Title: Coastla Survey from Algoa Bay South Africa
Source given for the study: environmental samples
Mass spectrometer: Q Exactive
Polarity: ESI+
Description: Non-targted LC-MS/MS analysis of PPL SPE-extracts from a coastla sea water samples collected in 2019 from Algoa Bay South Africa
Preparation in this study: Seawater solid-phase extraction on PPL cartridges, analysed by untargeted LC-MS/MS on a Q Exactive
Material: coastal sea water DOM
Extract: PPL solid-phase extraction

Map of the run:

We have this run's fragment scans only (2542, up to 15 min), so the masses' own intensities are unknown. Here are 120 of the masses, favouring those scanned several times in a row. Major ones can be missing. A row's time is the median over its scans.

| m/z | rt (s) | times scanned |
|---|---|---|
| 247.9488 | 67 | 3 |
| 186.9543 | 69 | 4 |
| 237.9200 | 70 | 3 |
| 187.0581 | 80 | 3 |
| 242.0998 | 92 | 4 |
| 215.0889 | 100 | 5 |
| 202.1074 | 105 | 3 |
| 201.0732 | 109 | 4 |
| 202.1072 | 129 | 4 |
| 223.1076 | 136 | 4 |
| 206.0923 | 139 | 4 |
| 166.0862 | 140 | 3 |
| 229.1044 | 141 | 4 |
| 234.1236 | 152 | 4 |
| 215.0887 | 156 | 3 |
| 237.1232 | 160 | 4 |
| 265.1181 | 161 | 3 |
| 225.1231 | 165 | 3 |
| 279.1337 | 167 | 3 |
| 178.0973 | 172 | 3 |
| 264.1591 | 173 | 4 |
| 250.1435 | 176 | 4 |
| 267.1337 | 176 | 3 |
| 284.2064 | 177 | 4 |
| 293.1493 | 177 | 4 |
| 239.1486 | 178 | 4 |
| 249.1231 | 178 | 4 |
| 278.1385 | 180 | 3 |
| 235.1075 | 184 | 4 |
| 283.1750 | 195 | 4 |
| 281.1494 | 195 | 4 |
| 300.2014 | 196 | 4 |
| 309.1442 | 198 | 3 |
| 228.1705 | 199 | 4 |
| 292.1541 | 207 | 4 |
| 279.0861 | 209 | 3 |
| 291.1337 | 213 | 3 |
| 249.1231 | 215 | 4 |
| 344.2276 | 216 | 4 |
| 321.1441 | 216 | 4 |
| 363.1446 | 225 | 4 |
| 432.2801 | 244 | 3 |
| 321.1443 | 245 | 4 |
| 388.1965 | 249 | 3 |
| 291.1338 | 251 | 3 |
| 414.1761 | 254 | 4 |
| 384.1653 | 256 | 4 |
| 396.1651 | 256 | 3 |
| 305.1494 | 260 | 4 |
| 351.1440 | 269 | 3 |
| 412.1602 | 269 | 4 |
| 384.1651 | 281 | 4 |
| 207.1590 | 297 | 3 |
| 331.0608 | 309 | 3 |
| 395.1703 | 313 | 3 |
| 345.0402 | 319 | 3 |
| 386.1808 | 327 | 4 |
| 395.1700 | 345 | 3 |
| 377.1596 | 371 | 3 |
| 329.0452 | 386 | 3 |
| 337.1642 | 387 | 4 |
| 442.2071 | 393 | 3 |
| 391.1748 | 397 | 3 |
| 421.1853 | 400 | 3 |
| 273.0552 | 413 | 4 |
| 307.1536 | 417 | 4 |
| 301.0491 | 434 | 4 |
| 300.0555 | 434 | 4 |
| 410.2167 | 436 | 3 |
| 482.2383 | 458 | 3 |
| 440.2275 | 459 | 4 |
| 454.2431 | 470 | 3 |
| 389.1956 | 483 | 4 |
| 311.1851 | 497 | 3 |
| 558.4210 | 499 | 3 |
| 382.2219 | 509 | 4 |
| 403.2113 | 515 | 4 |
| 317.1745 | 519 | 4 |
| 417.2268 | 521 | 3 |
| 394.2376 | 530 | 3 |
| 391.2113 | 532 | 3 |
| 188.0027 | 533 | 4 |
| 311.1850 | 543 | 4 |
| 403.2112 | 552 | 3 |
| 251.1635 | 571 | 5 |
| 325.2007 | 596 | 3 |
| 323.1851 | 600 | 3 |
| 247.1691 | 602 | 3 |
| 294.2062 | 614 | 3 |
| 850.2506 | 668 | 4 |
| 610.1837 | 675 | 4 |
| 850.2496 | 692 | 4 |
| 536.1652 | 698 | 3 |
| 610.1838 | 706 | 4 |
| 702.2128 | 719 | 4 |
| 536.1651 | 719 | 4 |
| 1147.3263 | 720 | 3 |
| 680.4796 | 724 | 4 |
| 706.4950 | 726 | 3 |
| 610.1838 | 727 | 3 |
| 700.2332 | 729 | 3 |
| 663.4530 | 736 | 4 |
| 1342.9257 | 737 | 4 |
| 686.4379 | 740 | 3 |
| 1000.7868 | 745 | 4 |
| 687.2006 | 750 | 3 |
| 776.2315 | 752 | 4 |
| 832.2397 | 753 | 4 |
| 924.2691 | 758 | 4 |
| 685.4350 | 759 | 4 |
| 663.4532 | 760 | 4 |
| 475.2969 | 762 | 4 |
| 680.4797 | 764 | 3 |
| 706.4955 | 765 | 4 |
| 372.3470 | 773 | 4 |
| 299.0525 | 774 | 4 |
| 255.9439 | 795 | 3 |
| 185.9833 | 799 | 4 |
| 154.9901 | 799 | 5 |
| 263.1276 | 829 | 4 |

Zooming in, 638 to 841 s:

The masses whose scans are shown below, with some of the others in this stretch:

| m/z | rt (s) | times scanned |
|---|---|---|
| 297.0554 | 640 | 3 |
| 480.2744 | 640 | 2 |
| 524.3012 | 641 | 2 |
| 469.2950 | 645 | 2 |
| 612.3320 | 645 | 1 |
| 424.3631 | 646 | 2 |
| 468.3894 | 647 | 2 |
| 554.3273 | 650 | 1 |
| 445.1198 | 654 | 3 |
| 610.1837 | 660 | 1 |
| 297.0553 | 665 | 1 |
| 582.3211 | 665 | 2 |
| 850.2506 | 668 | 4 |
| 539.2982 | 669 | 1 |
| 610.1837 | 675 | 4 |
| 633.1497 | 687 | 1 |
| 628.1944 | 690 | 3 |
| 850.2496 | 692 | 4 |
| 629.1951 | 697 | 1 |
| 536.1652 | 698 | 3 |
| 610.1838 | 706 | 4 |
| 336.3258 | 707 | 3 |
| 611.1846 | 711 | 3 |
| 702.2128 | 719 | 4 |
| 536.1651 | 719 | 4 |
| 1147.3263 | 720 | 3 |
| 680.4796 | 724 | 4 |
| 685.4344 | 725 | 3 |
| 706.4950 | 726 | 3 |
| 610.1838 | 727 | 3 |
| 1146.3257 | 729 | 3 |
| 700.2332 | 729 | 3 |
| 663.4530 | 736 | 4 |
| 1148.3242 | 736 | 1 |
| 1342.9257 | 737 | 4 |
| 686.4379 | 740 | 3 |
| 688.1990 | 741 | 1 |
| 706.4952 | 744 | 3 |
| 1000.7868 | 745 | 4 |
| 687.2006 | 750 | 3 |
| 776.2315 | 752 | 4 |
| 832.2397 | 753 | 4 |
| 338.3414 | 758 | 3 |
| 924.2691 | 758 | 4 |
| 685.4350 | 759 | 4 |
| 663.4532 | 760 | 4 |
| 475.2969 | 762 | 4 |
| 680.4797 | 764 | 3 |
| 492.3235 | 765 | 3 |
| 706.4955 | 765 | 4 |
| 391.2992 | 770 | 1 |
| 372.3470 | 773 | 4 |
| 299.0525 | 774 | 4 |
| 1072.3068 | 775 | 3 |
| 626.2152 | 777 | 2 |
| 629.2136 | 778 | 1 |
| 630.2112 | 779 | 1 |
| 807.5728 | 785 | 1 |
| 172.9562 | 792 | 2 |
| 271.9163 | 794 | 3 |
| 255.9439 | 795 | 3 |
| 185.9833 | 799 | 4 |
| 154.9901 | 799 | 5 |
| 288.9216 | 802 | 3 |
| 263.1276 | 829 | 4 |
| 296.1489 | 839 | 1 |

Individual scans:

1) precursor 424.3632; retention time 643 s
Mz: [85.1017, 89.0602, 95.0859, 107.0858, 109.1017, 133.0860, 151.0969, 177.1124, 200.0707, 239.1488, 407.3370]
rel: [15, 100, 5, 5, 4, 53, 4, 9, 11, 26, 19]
Precursor loses NH3 to 407.3370. [M+NH4]+ of C22H46O6; probably Laureth-5, CCCCCCCCCCCCOCCOCCOCCOCCOCCO or a near isomer. (p = 0.79) Likely class: Organooxygen compounds.

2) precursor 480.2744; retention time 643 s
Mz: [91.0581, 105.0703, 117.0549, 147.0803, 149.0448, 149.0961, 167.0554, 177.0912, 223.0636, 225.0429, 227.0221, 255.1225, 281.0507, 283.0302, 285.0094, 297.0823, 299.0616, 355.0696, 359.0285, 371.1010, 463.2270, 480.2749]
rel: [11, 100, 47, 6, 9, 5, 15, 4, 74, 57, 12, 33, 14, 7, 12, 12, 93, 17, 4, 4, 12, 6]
Low-mass fragments fit 149.0448 C5H9O5+, 117.0549 C5H9O3+, 105.0703 C8H9+. No confident formula. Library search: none.

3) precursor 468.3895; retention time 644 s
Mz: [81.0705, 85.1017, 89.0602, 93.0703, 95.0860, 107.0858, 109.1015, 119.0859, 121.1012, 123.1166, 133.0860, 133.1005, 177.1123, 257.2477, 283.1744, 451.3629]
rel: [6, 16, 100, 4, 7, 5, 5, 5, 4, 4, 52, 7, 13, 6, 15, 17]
Precursor loses NH3 to 451.3629. Fragments: 451.3629 C24H51O7+, 283.1744 C12H27O7+, 257.2477 C16H33O2+, 95.0860 C7H11+, 85.1017 C6H13+, 81.0705 C6H9+. Ion C24H54NO7+, likely [M+NH4]+ of C24H50O7; structure open. (p = 0.79). Likely class: Organooxygen compounds.
Candidates for C24H50O7 [M+NH4]+, with the chance of each: Hexaethylene glycol monododecyl ether, CCCCCCCCCCCCOCCOCCOCCOCCOCCOCCO (0.38); CCCCCCCCCCC(C)OCCOCCOCCOCCOCCOCCO (in silico) (0.05); none of these (0.57)

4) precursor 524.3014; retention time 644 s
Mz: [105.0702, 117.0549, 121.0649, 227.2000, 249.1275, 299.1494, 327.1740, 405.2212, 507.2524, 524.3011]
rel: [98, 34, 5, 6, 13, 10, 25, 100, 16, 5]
Low-mass fragments fit 121.0649 C8H9O+, 117.0549 C5H9O3+, 105.0702 C8H9+. No confident formula. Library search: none.

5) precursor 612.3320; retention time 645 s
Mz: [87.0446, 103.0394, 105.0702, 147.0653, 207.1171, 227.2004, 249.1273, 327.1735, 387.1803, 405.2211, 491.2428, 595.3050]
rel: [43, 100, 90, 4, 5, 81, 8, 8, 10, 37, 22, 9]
Formula candidates: C38H46NO6+ 0.63. If C38H46NO6+: fragment formulas: 227.2004 C14H27O2+, 105.0702 C8H9+, 103.0394 C4H7O3+, 87.0446 C4H7O2+. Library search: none.

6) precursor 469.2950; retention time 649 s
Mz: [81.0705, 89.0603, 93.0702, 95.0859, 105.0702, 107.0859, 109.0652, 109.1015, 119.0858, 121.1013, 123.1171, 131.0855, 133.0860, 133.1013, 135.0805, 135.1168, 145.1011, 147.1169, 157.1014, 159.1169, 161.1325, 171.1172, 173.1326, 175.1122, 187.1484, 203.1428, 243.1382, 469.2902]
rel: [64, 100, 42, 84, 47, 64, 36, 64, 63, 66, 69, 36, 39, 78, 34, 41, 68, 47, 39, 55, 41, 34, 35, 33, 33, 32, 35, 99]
Low-mass fragments fit 123.1171 C9H15+, 119.0858 C9H11+, 109.1015 C8H13+, 107.0859 C8H11+, 95.0859 C7H11+. No confident formula. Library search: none.

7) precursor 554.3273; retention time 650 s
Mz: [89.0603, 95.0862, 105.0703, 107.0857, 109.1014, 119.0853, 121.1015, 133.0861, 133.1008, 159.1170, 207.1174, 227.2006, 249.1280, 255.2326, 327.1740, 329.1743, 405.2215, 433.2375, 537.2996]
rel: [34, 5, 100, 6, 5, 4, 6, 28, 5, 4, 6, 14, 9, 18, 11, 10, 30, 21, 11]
Low-mass fragments fit 107.0857 C8H11+, 105.0703 C8H9+. No confident formula. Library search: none.

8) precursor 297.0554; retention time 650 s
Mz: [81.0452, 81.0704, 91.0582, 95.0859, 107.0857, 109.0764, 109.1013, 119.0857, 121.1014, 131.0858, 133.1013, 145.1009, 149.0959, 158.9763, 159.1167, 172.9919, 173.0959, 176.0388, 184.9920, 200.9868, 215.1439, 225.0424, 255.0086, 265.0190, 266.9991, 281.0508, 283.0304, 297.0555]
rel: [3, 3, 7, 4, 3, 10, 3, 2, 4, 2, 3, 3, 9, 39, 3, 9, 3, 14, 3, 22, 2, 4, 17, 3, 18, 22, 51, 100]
Precursor loses C3H6 to 255.0086. [M+H]+ of C14H14Cl2N2O; best candidate, uncertain: imazalil, C=CCOC(Cn1ccnc1)c1ccc(Cl)cc1Cl. (p = 0.68). Likely class: Benzene and substituted derivatives.
Candidates for C14H14Cl2N2O [M+H]+, with the chance of each: imazalil, C=CCOC(Cn1ccnc1)c1ccc(Cl)cc1Cl (0.68); none of these (0.32)

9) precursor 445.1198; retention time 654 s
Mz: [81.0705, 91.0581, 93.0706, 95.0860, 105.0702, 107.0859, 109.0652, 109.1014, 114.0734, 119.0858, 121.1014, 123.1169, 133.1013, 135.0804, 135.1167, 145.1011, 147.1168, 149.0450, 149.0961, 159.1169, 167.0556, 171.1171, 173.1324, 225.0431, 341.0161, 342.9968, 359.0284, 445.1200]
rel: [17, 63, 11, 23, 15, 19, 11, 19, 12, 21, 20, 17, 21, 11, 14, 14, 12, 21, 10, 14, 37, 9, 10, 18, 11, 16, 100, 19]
Reads as siloxane background ion. (p = 0.53)

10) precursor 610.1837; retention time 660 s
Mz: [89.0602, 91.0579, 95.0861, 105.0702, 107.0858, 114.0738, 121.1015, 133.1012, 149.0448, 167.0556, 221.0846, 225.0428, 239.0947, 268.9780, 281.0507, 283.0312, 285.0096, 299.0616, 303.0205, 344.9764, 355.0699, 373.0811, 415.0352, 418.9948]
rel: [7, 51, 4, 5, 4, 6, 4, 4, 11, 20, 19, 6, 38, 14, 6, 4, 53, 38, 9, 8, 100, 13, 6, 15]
Reads as siloxane background ion. (p = 0.95)

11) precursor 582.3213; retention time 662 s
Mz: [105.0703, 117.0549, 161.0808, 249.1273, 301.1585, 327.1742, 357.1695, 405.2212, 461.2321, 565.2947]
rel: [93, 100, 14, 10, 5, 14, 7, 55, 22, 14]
Precursor loses NH3 to 565.2947. Low-mass fragments fit 161.0808 C7H13O4+, 117.0549 C5H9O3+, 105.0703 C8H9+. Formula candidates: C37H44NO5+ 0.84; C29H48N3O7S+ 0.13. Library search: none.

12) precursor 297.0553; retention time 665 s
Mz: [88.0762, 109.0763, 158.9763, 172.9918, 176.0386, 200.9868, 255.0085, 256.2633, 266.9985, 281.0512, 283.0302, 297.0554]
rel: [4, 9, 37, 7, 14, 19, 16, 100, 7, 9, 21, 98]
Precursor loses C3H6 to 255.0085. Assigned product ions: 255.0085 C11H9Cl2N2O+, 200.9868 C9H7Cl2O+, 158.9763 C7H5Cl2+. [M+H]+ of C14H14Cl2N2O; best candidate, uncertain: imazalil, C=CCOC(Cn1ccnc1)c1ccc(Cl)cc1Cl.

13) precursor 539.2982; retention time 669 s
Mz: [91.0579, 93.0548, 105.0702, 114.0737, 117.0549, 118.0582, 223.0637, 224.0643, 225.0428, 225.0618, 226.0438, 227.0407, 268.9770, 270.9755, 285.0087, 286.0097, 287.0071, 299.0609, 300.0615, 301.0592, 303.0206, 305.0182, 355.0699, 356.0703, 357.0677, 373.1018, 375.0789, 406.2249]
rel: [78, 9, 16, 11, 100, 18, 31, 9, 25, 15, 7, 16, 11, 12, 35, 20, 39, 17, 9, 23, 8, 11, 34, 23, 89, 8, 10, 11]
Low-mass fragments fit 117.0549 C5H9O3+, 105.0702 C8H9+, 93.0548 C3H9O3+. No confident formula. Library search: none.

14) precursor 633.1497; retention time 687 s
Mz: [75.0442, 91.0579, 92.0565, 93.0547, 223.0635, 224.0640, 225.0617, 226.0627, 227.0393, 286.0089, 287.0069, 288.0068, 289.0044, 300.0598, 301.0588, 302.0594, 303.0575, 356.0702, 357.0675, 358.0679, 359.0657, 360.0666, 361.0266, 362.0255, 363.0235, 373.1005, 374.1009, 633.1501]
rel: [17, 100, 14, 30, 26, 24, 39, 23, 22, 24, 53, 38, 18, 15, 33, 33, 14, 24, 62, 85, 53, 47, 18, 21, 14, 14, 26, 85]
Low-mass fragments fit 93.0547 C3H9O3+, 75.0442 C3H7O2+. No confident formula. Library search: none.

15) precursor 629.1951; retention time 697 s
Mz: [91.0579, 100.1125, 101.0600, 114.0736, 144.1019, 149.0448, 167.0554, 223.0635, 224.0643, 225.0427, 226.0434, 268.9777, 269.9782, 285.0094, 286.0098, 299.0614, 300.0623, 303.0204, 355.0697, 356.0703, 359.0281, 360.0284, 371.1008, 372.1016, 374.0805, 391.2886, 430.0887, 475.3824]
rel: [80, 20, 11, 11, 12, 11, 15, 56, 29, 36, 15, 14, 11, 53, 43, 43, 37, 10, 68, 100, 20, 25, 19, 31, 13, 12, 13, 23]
Low-mass fragments fit 149.0448 C5H9O5+, 144.1019 C7H14NO2+, 101.0600 C5H9O2+, 100.1125 C6H14N+. No confident formula. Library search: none.

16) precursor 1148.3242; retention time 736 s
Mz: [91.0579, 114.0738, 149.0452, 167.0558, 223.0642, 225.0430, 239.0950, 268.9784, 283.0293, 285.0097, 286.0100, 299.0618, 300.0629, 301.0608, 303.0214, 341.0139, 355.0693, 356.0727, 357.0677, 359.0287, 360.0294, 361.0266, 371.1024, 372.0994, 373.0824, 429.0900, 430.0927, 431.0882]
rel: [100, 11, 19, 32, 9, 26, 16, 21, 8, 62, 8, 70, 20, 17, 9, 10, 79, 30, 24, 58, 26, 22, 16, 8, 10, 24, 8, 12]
Reads as siloxane background ion. (p = 0.95)

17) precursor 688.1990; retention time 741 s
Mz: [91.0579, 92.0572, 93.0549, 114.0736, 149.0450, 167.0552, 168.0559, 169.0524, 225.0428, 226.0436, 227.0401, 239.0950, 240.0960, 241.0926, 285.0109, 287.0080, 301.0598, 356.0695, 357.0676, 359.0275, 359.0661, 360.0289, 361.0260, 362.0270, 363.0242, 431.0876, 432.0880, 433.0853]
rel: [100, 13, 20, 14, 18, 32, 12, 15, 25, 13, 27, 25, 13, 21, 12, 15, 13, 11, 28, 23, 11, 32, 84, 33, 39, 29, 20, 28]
Low-mass fragments fit 149.0450 C5H9O5+, 93.0549 C3H9O3+. No confident formula. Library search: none.

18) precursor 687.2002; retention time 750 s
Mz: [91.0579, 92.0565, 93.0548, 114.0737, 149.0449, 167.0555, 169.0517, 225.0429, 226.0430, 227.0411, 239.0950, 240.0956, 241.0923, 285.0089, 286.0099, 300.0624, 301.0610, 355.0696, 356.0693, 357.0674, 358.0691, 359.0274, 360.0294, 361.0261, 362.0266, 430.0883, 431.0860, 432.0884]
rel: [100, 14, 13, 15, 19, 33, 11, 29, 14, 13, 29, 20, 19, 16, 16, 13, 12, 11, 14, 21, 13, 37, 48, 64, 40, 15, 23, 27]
Low-mass fragments fit 149.0449 C5H9O5+, 93.0548 C3H9O3+. No confident formula. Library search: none.

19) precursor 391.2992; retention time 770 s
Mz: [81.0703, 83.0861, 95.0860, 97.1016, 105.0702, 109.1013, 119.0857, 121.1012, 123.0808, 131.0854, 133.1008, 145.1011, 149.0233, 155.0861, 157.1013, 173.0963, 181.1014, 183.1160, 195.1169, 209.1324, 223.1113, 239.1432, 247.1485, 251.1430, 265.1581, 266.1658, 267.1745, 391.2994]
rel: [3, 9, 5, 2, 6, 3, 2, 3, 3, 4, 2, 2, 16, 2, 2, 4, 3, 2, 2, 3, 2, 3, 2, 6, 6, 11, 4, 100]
Low-mass fragments fit 131.0854 C10H11+, 109.1013 C8H13+, 105.0702 C8H9+, 95.0860 C7H11+, 81.0703 C6H9+. No confident formula. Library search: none.

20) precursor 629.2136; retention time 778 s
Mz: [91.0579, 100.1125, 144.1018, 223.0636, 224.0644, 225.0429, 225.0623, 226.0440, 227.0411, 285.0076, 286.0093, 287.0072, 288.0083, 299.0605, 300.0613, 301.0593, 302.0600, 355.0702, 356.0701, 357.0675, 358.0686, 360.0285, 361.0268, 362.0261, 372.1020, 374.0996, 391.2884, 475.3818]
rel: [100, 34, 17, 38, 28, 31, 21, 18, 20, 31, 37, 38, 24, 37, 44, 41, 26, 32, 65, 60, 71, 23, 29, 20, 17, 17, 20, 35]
Low-mass fragments fit 144.1018 C7H14NO2+, 100.1125 C6H14N+. No confident formula. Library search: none.

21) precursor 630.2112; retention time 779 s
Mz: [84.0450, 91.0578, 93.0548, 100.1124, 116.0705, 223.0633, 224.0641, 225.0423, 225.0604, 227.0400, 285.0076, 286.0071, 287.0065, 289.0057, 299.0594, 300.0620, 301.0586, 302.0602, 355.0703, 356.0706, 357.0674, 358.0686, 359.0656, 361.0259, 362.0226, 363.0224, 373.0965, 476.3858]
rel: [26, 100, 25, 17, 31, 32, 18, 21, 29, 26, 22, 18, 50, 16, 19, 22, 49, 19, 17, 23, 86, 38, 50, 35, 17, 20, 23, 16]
Low-mass fragments fit 116.0705 C5H10NO2+, 100.1124 C6H14N+, 93.0548 C3H9O3+. No confident formula. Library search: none.

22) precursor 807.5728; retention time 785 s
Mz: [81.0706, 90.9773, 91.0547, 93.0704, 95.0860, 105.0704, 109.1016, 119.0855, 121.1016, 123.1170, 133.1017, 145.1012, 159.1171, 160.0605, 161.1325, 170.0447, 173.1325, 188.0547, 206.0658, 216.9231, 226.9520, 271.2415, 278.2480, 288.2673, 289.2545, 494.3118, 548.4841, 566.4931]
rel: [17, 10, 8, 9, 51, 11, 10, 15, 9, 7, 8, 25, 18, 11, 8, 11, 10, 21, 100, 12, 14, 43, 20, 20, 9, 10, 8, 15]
Low-mass fragments fit 170.0447 C7H8NO4+, 160.0605 C6H10NO4+, 119.0855 C9H11+, 105.0704 C8H9+, 95.0860 C7H11+. No confident formula. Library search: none.

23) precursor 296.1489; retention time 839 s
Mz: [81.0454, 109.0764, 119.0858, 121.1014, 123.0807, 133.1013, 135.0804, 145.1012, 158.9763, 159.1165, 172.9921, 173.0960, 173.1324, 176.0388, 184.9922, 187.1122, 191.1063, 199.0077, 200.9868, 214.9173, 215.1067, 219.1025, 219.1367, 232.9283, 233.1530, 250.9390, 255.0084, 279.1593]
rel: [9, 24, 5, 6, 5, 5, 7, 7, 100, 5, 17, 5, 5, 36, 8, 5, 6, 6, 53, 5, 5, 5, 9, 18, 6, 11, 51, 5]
Ion C15H22NO5+, likely [M+NH4]+ of C15H18O5; structure open. Much of the strong signal is not assigned to this ion.

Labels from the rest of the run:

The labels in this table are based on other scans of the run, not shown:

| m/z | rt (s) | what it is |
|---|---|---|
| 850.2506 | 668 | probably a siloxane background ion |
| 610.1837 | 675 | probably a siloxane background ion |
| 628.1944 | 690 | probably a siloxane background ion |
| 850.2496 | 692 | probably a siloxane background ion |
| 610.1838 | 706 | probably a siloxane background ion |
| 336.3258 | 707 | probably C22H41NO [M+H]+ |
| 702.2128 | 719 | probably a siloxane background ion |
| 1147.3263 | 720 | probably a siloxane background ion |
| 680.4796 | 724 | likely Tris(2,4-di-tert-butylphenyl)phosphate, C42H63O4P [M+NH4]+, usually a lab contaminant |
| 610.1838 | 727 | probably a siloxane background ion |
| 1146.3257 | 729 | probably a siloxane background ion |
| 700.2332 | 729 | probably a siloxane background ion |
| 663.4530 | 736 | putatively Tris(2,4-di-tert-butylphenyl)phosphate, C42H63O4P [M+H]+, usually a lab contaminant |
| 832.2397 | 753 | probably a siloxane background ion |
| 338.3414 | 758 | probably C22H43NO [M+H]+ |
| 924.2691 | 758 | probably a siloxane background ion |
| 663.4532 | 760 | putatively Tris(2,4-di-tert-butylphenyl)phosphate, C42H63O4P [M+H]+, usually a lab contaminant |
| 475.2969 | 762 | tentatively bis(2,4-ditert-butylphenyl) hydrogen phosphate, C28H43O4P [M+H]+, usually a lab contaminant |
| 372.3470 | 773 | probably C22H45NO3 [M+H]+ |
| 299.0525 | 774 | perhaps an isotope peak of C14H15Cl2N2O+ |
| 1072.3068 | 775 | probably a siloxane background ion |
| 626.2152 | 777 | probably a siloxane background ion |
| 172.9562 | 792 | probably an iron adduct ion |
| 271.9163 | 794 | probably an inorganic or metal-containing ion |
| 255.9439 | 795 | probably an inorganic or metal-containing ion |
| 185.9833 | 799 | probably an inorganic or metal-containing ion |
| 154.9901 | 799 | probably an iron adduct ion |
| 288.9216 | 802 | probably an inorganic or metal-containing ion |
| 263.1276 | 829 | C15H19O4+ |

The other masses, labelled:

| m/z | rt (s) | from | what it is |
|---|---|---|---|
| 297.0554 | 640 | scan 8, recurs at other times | tentatively imazalil, C14H14Cl2N2O [M+H]+ (perhaps background, or a peak's tail) |
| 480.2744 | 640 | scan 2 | unknown |
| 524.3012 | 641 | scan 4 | unknown |
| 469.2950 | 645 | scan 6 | unknown |
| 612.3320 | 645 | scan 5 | unknown |
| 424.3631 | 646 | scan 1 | likely Laureth-5 or an isomer, C22H46O6 [M+NH4]+, usually a lab contaminant |
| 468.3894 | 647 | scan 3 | probably C24H50O7 [M+NH4]+ |
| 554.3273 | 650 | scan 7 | unknown |
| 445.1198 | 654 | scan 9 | probably a siloxane background ion |
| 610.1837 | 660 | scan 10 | probably a siloxane background ion |
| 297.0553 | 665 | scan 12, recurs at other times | tentatively imazalil, C14H14Cl2N2O [M+H]+ (perhaps background, or a peak's tail) |
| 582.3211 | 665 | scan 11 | unknown |
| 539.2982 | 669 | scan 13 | unknown |
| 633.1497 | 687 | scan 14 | unknown |
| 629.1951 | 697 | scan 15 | unknown |
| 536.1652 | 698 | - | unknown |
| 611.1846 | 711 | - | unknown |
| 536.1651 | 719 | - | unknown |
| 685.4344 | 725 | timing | probably [M+Na]+ of the molecule that gives 680.4796 (likely Tris(2,4-di-tert-butylphenyl)phosphate), usually a lab contaminant |
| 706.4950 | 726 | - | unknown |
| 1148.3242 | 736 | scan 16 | probably a siloxane background ion |
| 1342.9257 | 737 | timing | probably [2M+NH4]+ of the molecule that gives 663.4530 (putatively Tris(2,4-di-tert-butylphenyl)phosphate), usually a lab contaminant |
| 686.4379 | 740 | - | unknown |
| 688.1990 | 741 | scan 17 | unknown |
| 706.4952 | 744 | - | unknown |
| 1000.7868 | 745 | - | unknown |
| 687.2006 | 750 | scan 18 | unknown |
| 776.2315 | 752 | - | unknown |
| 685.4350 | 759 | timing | probably [M+Na]+ of the molecule that gives 663.4532 (putatively Tris(2,4-di-tert-butylphenyl)phosphate), usually a lab contaminant |
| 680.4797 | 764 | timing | probably [M+NH4]+ of the molecule that gives 663.4532 (putatively Tris(2,4-di-tert-butylphenyl)phosphate), usually a lab contaminant |
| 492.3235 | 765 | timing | probably [M+NH4]+ of the molecule that gives 475.2969 (C28H43O4P), usually a lab contaminant |
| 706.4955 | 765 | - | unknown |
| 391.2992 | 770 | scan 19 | unknown |
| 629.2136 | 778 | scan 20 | unknown |
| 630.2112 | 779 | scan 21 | unknown |
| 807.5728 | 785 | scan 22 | unknown |
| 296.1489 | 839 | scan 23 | probably C15H18O5 [M+NH4]+ (the spectrum may be mixed) |

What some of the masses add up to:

- At 724 s, 2 masses probably come from one molecule, likely Tris(2,4-di-tert-butylphenyl)phosphate (C42H63O4P), usually a lab contaminant: 680.4796 [M+NH4]+ and 685.4344 [M+Na]+.
- At 736 s, 2 masses probably come from one molecule, putatively Tris(2,4-di-tert-butylphenyl)phosphate (C42H63O4P), usually a lab contaminant: 663.4530 [M+H]+ and 1342.9257 [2M+NH4]+.
- At 760 s, 3 masses probably come from one molecule, putatively Tris(2,4-di-tert-butylphenyl)phosphate (C42H63O4P), usually a lab contaminant: 663.4532 [M+H]+, 685.4350 [M+Na]+ and 680.4797 [M+NH4]+.
- At 762 s, 2 masses probably come from one molecule, tentatively bis(2,4-ditert-butylphenyl) hydrogen phosphate (C28H43O4P), usually a lab contaminant: 475.2969 [M+H]+ and 492.3235 [M+NH4]+.